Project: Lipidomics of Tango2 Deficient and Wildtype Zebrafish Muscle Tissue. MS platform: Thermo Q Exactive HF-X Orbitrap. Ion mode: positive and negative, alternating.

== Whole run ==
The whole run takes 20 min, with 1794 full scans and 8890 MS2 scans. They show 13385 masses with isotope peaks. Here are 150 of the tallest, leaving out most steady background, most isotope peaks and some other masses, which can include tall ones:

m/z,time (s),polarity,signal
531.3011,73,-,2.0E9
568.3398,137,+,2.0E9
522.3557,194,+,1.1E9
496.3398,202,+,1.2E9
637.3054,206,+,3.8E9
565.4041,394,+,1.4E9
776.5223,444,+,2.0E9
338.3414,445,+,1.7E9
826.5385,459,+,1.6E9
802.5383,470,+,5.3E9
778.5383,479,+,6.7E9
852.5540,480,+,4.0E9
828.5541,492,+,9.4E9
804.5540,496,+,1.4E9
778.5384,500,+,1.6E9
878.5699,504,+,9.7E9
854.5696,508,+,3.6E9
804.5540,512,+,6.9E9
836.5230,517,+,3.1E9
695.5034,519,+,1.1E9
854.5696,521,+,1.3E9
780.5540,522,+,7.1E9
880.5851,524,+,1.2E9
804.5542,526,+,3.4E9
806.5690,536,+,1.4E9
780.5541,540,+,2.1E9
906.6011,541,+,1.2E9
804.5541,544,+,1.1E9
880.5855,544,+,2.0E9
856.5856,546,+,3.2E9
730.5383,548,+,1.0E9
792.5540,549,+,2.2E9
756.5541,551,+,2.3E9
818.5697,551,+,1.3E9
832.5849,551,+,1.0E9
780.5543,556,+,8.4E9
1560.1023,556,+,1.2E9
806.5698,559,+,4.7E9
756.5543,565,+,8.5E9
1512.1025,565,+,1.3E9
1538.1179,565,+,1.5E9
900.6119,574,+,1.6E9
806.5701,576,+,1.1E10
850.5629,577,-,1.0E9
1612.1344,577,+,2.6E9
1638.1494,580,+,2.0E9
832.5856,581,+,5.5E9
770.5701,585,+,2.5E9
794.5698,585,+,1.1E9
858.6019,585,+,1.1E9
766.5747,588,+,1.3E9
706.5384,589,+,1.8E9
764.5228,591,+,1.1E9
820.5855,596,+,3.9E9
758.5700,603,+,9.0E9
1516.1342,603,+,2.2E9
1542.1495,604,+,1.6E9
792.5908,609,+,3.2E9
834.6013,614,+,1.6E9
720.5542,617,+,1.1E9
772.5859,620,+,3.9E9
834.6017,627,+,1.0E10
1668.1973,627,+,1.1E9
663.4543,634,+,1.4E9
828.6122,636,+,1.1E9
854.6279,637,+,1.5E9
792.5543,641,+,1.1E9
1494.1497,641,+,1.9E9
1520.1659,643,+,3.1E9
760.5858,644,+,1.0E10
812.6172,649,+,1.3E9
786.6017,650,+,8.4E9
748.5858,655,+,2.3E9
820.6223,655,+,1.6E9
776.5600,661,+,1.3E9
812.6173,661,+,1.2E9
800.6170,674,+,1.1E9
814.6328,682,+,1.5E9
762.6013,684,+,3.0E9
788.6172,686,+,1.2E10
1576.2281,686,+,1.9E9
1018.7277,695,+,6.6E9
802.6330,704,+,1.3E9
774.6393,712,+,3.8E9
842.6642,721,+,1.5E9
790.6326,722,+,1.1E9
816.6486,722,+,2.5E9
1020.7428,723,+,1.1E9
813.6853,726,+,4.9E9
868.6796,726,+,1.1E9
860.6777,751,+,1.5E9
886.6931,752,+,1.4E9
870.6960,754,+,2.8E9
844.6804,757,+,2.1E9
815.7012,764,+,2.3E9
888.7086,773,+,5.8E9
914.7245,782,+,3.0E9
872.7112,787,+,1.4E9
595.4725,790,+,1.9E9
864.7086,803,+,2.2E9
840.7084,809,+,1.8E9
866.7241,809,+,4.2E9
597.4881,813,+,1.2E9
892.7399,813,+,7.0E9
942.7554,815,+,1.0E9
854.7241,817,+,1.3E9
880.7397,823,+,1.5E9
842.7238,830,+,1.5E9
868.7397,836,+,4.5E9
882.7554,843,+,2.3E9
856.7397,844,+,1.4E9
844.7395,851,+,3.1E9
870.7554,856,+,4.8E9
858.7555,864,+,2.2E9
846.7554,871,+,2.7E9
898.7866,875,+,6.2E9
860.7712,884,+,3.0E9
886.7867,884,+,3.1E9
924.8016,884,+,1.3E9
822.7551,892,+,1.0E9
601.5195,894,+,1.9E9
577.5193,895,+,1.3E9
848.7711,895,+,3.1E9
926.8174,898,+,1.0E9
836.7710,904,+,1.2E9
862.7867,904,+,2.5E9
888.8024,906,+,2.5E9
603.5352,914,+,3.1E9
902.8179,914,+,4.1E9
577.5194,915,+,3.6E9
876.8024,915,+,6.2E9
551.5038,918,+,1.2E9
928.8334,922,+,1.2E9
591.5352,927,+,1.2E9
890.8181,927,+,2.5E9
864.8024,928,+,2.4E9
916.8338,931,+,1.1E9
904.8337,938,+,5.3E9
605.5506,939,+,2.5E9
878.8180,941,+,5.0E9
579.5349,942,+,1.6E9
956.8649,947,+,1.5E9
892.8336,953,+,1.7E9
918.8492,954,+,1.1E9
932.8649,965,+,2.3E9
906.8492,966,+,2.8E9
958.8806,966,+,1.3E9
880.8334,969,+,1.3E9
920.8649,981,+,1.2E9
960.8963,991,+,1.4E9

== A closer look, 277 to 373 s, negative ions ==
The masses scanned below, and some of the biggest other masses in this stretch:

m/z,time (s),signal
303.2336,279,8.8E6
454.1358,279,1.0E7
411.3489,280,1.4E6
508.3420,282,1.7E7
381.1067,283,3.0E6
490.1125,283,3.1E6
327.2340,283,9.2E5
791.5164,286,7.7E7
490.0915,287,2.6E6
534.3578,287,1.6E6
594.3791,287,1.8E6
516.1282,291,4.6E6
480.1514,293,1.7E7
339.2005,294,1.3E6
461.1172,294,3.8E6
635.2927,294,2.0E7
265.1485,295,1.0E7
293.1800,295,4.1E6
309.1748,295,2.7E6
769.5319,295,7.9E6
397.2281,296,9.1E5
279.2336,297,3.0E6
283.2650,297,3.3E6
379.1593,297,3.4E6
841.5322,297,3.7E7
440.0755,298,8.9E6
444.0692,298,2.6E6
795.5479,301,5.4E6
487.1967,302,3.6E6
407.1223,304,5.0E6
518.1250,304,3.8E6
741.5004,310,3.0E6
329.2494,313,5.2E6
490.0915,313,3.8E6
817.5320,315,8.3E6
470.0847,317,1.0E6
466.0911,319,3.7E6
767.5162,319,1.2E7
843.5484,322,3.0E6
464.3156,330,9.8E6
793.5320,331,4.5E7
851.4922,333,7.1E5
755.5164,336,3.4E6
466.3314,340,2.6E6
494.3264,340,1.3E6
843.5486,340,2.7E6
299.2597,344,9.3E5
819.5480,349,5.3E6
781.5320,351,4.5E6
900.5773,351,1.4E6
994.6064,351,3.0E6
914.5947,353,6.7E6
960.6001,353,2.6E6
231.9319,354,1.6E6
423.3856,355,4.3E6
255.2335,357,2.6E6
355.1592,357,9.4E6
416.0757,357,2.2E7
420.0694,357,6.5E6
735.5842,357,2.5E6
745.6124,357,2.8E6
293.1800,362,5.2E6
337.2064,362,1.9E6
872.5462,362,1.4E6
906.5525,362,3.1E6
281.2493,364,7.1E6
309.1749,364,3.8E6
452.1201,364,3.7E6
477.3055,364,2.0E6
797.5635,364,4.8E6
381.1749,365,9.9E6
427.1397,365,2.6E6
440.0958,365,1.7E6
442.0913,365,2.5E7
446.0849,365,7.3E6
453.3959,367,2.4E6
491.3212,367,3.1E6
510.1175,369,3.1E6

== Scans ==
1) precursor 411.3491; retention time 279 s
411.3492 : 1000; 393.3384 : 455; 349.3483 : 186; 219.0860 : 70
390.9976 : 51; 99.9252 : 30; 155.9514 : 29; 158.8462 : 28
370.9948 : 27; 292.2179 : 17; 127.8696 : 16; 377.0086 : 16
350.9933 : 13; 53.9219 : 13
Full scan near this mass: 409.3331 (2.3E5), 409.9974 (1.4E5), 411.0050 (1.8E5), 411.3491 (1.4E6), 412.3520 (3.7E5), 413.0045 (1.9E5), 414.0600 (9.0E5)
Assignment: Ion C25H47O4-, likely [M-H]- of C25H48O4; structure open. Confidence 0.92. Likely class: Fatty Acyls.
Annotated peaks: 411.3492 C25H47O4- precursor; 393.3384 C25H45O3- (loss of H2O); 349.3483 C24H45O- (loss of CH2O3)

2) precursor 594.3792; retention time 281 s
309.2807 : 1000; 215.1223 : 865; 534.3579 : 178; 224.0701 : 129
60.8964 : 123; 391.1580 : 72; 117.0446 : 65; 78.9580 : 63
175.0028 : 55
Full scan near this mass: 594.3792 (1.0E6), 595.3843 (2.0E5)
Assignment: Lipid: LPC 20:1 (C28H56NO7P, [M+HCOO]-).
Annotated peaks: 534.3579 C27H53NO7P- (loss of C2H4O2); 309.2807 C20H37O2-; 224.0701 C7H15NO5P-; 175.0028 C2H8O7P-

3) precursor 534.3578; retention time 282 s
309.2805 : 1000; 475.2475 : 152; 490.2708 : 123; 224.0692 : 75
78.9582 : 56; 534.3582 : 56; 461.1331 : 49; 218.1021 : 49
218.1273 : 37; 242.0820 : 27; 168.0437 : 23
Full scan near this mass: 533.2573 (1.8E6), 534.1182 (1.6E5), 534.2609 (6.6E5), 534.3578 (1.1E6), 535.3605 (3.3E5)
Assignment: Elutes with scan 2, which has this ion among its fragments, so it may be a piece formed before the scan. Going by this scan only: Ion formula probably C27H53NO7P-. This ion alone may not settle the call. Confidence 0.65.
Annotated peaks: 534.3582 C27H53NO7P- precursor; 309.2805 C20H37O2-

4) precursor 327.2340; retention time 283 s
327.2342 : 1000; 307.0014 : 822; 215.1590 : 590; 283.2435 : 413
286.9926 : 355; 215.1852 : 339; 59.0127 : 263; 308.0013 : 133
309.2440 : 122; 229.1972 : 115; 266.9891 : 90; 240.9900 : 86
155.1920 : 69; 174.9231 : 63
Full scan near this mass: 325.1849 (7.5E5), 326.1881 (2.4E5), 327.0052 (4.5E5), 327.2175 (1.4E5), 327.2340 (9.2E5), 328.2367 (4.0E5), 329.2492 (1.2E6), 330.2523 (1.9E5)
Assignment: Composition C22H31O2-; not identified further.

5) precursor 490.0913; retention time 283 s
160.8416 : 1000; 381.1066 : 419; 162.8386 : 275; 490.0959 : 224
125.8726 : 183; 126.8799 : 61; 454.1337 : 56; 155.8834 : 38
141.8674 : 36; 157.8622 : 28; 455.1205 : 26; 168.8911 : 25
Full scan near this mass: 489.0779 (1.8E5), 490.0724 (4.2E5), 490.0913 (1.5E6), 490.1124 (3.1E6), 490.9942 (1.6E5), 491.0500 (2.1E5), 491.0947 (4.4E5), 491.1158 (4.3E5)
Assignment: Likely inorganic or metal-containing ion. Confidence 0.80. The spectrum may be mixed.

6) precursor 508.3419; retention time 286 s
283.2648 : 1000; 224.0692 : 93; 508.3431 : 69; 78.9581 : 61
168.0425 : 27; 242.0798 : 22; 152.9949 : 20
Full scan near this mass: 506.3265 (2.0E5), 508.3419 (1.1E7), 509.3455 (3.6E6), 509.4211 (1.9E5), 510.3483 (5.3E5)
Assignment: Ion C25H51NO7P-, likely [M-H]- of C25H52NO7P; structure open. Confidence 0.99. Likely class: Glycerophospholipids.
Chance of each structure for C25H52NO7P [M-H]-: CCCCCCCCCCCCCCCCCC(=O)OCC(O)COP(=O)(O)OCCN(C)C: 0.47; other: 0.53
Annotated peaks: 508.3431 C25H51NO7P- precursor; 283.2648 C18H35O2-

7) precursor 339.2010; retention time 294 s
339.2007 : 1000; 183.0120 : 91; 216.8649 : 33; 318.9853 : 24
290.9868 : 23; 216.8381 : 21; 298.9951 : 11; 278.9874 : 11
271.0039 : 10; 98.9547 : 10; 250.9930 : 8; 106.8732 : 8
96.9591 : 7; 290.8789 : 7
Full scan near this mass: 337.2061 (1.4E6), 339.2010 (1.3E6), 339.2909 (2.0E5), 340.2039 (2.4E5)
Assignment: Ion C19H31O3S-, likely [M-H]- of C19H32O3S; structure open.

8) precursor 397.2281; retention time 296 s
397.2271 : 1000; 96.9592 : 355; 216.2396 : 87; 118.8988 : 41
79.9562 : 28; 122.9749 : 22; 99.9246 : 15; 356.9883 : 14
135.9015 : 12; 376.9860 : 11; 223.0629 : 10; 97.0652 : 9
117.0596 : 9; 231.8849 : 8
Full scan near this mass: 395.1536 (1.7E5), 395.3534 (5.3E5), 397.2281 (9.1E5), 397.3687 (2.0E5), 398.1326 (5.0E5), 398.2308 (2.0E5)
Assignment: Ion formula probably C18H37O7S-. The call may need more than this one scan.

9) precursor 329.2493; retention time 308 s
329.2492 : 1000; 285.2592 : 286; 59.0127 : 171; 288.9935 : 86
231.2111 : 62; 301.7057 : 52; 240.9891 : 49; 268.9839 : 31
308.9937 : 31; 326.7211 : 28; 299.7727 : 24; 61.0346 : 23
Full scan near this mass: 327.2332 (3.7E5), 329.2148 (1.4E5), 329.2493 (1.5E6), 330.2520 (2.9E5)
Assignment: Composition C22H33O2-; not identified further. This scan alone may not settle the call.

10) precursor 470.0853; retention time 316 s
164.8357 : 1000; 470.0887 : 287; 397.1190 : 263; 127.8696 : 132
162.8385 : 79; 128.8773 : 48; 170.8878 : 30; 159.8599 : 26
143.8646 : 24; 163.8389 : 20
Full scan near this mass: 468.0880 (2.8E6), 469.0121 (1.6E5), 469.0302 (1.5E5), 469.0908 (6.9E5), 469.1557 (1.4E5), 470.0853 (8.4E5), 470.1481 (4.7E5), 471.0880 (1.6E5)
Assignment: Likely inorganic or metal-containing ion. Confidence 0.80.

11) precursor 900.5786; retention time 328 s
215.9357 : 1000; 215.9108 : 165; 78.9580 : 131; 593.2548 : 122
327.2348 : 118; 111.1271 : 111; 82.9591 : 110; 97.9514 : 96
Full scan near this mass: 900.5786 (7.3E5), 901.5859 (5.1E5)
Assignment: Ion formula probably C51H83NO10P-. Much of the strong signal is not assigned to this ion.

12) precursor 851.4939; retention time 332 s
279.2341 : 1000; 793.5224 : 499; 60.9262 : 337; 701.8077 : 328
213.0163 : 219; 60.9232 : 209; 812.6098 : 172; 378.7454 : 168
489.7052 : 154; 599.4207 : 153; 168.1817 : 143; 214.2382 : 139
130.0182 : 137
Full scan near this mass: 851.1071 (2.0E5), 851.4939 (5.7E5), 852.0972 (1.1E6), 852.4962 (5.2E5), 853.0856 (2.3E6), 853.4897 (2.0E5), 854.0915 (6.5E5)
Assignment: A weak lead: PI 32:2, C41H75O13P, [M+HCOO]-. Much of the strong signal is not assigned to this ion. The spectrum may be mixed.

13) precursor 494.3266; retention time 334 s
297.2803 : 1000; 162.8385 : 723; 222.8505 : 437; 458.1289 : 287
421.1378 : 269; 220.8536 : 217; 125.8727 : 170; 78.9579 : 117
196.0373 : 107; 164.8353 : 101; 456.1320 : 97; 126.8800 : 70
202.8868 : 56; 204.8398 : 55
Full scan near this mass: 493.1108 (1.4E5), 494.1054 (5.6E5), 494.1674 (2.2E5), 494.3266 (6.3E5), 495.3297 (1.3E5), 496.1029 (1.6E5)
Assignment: A weak lead: LPE 19:0, C24H50NO7P, [M-H]-. Much of the strong signal is not assigned to this ion. The spectrum may be mixed.

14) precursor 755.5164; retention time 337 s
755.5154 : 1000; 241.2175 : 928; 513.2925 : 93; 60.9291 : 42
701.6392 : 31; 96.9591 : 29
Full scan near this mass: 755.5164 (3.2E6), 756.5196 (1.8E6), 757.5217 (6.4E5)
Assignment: Candidate ion formulas, none certain: C38H75O14-, score 0.75; C51H67N2O3-, score 0.24. Assuming C38H75O14-: assigned product ions: 513.2925 C23H45O12-, 241.2175 C15H29O2-.

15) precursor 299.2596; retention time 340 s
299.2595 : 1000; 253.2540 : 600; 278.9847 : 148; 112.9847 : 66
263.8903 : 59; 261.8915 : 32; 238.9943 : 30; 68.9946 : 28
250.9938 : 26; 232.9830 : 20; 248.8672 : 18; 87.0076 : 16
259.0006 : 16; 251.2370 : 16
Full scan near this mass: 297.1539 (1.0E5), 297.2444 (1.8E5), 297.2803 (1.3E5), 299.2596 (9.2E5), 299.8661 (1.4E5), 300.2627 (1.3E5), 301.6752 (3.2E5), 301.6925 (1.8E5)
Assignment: Losses from the precursor: CH2O2 to 253.2540. Candidate ion formulas, none certain: C18H35O3-, score 0.63.

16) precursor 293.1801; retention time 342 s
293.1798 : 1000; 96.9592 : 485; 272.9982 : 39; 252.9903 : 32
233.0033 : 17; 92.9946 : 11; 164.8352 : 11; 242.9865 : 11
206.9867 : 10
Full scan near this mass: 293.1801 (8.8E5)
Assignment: Ion C14H29O4S-, likely [M-H]- of C14H30O4S; structure open.

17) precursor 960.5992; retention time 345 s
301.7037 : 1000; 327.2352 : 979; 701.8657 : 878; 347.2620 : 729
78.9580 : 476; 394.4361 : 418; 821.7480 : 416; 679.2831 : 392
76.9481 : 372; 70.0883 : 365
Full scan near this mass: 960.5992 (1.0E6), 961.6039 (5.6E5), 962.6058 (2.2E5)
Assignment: Ion formula probably C53H87NO12P-. Much of the strong signal is not assigned to this ion.

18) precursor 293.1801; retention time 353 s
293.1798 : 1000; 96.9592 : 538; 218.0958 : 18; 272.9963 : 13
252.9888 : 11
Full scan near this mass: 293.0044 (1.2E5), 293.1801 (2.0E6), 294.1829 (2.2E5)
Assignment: Ion C14H29O4S-, likely [M-H]- of C14H30O4S; structure open.

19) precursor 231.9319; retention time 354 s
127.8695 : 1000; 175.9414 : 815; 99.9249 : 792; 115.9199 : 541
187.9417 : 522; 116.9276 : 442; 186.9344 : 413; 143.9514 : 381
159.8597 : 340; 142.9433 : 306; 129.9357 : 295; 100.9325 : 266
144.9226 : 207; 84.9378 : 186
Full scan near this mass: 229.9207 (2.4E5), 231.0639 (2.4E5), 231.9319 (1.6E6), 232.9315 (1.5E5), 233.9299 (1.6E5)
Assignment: Likely inorganic or metal-containing ion. Confidence 0.80.

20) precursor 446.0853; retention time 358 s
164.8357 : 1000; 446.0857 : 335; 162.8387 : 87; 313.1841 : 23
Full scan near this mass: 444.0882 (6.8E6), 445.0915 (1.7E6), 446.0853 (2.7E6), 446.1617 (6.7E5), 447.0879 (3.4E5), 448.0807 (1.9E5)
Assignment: Likely inorganic or metal-containing ion. Confidence 0.80.

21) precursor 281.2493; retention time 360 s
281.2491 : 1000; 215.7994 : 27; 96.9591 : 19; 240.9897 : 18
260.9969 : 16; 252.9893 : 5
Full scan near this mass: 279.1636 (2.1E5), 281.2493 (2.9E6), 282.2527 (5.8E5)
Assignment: Ion formula probably C18H33O2-.

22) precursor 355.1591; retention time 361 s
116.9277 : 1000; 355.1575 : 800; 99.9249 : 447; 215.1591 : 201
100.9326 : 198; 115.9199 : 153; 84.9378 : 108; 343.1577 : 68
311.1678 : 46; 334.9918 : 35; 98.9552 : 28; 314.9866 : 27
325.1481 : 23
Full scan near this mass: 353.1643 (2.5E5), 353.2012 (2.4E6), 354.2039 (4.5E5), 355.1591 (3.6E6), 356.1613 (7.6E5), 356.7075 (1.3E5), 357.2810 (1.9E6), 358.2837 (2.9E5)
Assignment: Probably not a sample metabolite as such: iron adduct ion, FeC17H31O4-. Confidence 0.54.

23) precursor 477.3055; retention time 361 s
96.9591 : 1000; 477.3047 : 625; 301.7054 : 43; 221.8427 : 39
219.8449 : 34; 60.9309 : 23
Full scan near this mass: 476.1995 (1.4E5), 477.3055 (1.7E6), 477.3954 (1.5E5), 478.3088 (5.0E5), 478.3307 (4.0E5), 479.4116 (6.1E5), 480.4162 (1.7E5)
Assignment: Ion formula probably C28H45O4S-.

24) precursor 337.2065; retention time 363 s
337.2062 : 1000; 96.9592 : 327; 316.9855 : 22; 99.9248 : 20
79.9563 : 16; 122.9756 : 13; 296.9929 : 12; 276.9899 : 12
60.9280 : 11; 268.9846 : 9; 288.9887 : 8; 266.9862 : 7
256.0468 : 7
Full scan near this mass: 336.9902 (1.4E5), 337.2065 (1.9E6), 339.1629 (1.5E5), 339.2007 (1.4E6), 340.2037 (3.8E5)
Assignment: Composition C16H33O5S-; not identified further.

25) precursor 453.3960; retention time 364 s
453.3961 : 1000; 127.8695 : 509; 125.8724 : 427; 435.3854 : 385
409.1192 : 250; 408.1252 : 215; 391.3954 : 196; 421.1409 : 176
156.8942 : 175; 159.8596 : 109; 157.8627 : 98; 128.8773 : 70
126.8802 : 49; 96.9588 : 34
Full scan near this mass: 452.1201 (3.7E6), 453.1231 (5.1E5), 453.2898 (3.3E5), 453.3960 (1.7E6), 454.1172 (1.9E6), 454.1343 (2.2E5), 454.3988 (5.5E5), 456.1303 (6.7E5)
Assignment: Ion C28H53O4-, likely [M-H]- of C28H54O4; structure open. Much of the strong signal is not assigned to this ion.

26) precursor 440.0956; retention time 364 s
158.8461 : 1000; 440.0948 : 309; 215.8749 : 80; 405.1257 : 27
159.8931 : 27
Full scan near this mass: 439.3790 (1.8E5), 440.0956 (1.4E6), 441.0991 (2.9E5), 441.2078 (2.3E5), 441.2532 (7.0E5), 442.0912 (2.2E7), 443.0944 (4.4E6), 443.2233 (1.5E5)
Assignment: Likely inorganic or metal-containing ion. Confidence 0.80.

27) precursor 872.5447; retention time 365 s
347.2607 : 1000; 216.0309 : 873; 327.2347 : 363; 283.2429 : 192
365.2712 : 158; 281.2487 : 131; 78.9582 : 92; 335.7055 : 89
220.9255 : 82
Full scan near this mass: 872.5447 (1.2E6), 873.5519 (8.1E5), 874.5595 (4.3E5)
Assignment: A weak lead: PC 40:9, C48H78NO8P, [M+HCOO]-. Confidence 0.57.
Annotated peaks: 365.2712 C22H37O4-; 347.2607 C22H35O3-; 327.2347 C22H31O2-; 281.2487 C18H33O2-; 216.0309 C11H6NO4-

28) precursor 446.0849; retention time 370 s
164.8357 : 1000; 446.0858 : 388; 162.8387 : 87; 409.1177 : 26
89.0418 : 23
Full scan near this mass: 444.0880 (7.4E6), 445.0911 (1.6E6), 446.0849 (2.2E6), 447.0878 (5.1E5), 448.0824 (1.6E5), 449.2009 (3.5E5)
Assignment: Likely inorganic or metal-containing ion. Confidence 0.80.

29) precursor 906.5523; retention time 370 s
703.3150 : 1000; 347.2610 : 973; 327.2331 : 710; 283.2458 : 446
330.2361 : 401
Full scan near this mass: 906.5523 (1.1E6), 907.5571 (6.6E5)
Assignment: Ion formula probably C49H81NO12P-. Confidence 0.64.
Annotated peaks: 347.2610 C22H35O3-

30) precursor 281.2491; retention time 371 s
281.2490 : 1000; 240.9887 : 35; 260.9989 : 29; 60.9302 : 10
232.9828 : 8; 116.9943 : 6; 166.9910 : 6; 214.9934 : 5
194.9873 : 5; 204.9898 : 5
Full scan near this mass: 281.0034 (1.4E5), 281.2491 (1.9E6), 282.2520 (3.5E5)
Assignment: Ion formula probably C18H33O2-. This scan alone may not settle the call.

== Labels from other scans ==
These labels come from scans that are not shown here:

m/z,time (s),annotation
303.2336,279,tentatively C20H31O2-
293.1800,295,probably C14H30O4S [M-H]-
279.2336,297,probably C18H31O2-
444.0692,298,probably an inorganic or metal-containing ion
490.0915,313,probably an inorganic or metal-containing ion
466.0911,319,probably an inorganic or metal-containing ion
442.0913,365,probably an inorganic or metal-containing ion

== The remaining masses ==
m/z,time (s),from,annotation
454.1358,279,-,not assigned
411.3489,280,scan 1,probably C25H48O4 [M-H]-
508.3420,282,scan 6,probably C25H52NO7P [M-H]-
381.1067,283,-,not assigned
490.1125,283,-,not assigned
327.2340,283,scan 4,probably C22H31O2-
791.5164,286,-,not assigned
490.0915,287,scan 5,probably an inorganic or metal-containing ion
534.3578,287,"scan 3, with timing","C27H53NO7P-, probably an in-source fragment of the molecule that gives 594.3791 (LPC 20:1)"
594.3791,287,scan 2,"LPC 20:1, C28H56NO7P [M+HCOO]-"
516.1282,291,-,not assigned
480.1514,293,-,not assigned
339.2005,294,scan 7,probably C19H32O3S [M-H]-
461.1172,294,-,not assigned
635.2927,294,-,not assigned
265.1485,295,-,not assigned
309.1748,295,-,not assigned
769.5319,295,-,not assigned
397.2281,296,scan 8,tentatively C18H37O7S-
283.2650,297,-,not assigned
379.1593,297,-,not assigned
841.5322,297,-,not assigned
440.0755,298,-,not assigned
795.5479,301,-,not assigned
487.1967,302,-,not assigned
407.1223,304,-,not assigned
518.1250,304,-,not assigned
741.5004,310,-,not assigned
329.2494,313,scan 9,probably C22H33O2-
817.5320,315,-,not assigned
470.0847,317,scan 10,probably an inorganic or metal-containing ion
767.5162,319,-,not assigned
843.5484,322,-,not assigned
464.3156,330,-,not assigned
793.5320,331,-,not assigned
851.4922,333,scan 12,"tentatively PI 32:2, C41H75O13P [M+HCOO]- (the spectrum may be mixed)"
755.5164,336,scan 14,not assigned
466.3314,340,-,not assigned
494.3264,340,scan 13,"tentatively LPE 19:0, C24H50NO7P [M-H]- (the spectrum may be mixed)"
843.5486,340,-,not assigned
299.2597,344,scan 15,not assigned
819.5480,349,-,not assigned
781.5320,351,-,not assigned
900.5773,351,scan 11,tentatively C51H83NO10P- (the spectrum may be mixed)
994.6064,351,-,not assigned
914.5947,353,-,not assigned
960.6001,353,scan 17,tentatively C53H87NO12P- (the spectrum may be mixed)
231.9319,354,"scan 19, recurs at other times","probably an inorganic or metal-containing ion (perhaps background, or a peak's tail)"
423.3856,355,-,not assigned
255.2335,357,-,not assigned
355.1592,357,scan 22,probably an iron adduct ion
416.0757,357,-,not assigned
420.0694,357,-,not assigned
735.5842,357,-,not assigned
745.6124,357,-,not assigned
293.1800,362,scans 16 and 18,probably C14H30O4S [M-H]-
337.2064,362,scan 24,probably C16H33O5S-
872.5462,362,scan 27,"tentatively PC 40:9, C48H78NO8P [M+HCOO]-"
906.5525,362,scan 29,tentatively C49H81NO12P-
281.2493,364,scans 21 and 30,tentatively C18H33O2-
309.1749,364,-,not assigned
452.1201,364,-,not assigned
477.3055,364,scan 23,tentatively C28H45O4S-
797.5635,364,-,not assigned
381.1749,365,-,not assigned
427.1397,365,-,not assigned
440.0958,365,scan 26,probably an inorganic or metal-containing ion
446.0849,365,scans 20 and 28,probably an inorganic or metal-containing ion
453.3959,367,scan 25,probably C28H54O4 [M-H]- (the spectrum may be mixed)
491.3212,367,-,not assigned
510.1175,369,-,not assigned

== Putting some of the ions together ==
- At 287 s, 2 masses probably come from one molecule, LPC 20:1 (C28H56NO7P): 594.3791 [M+HCOO]- and 534.3578 fragment.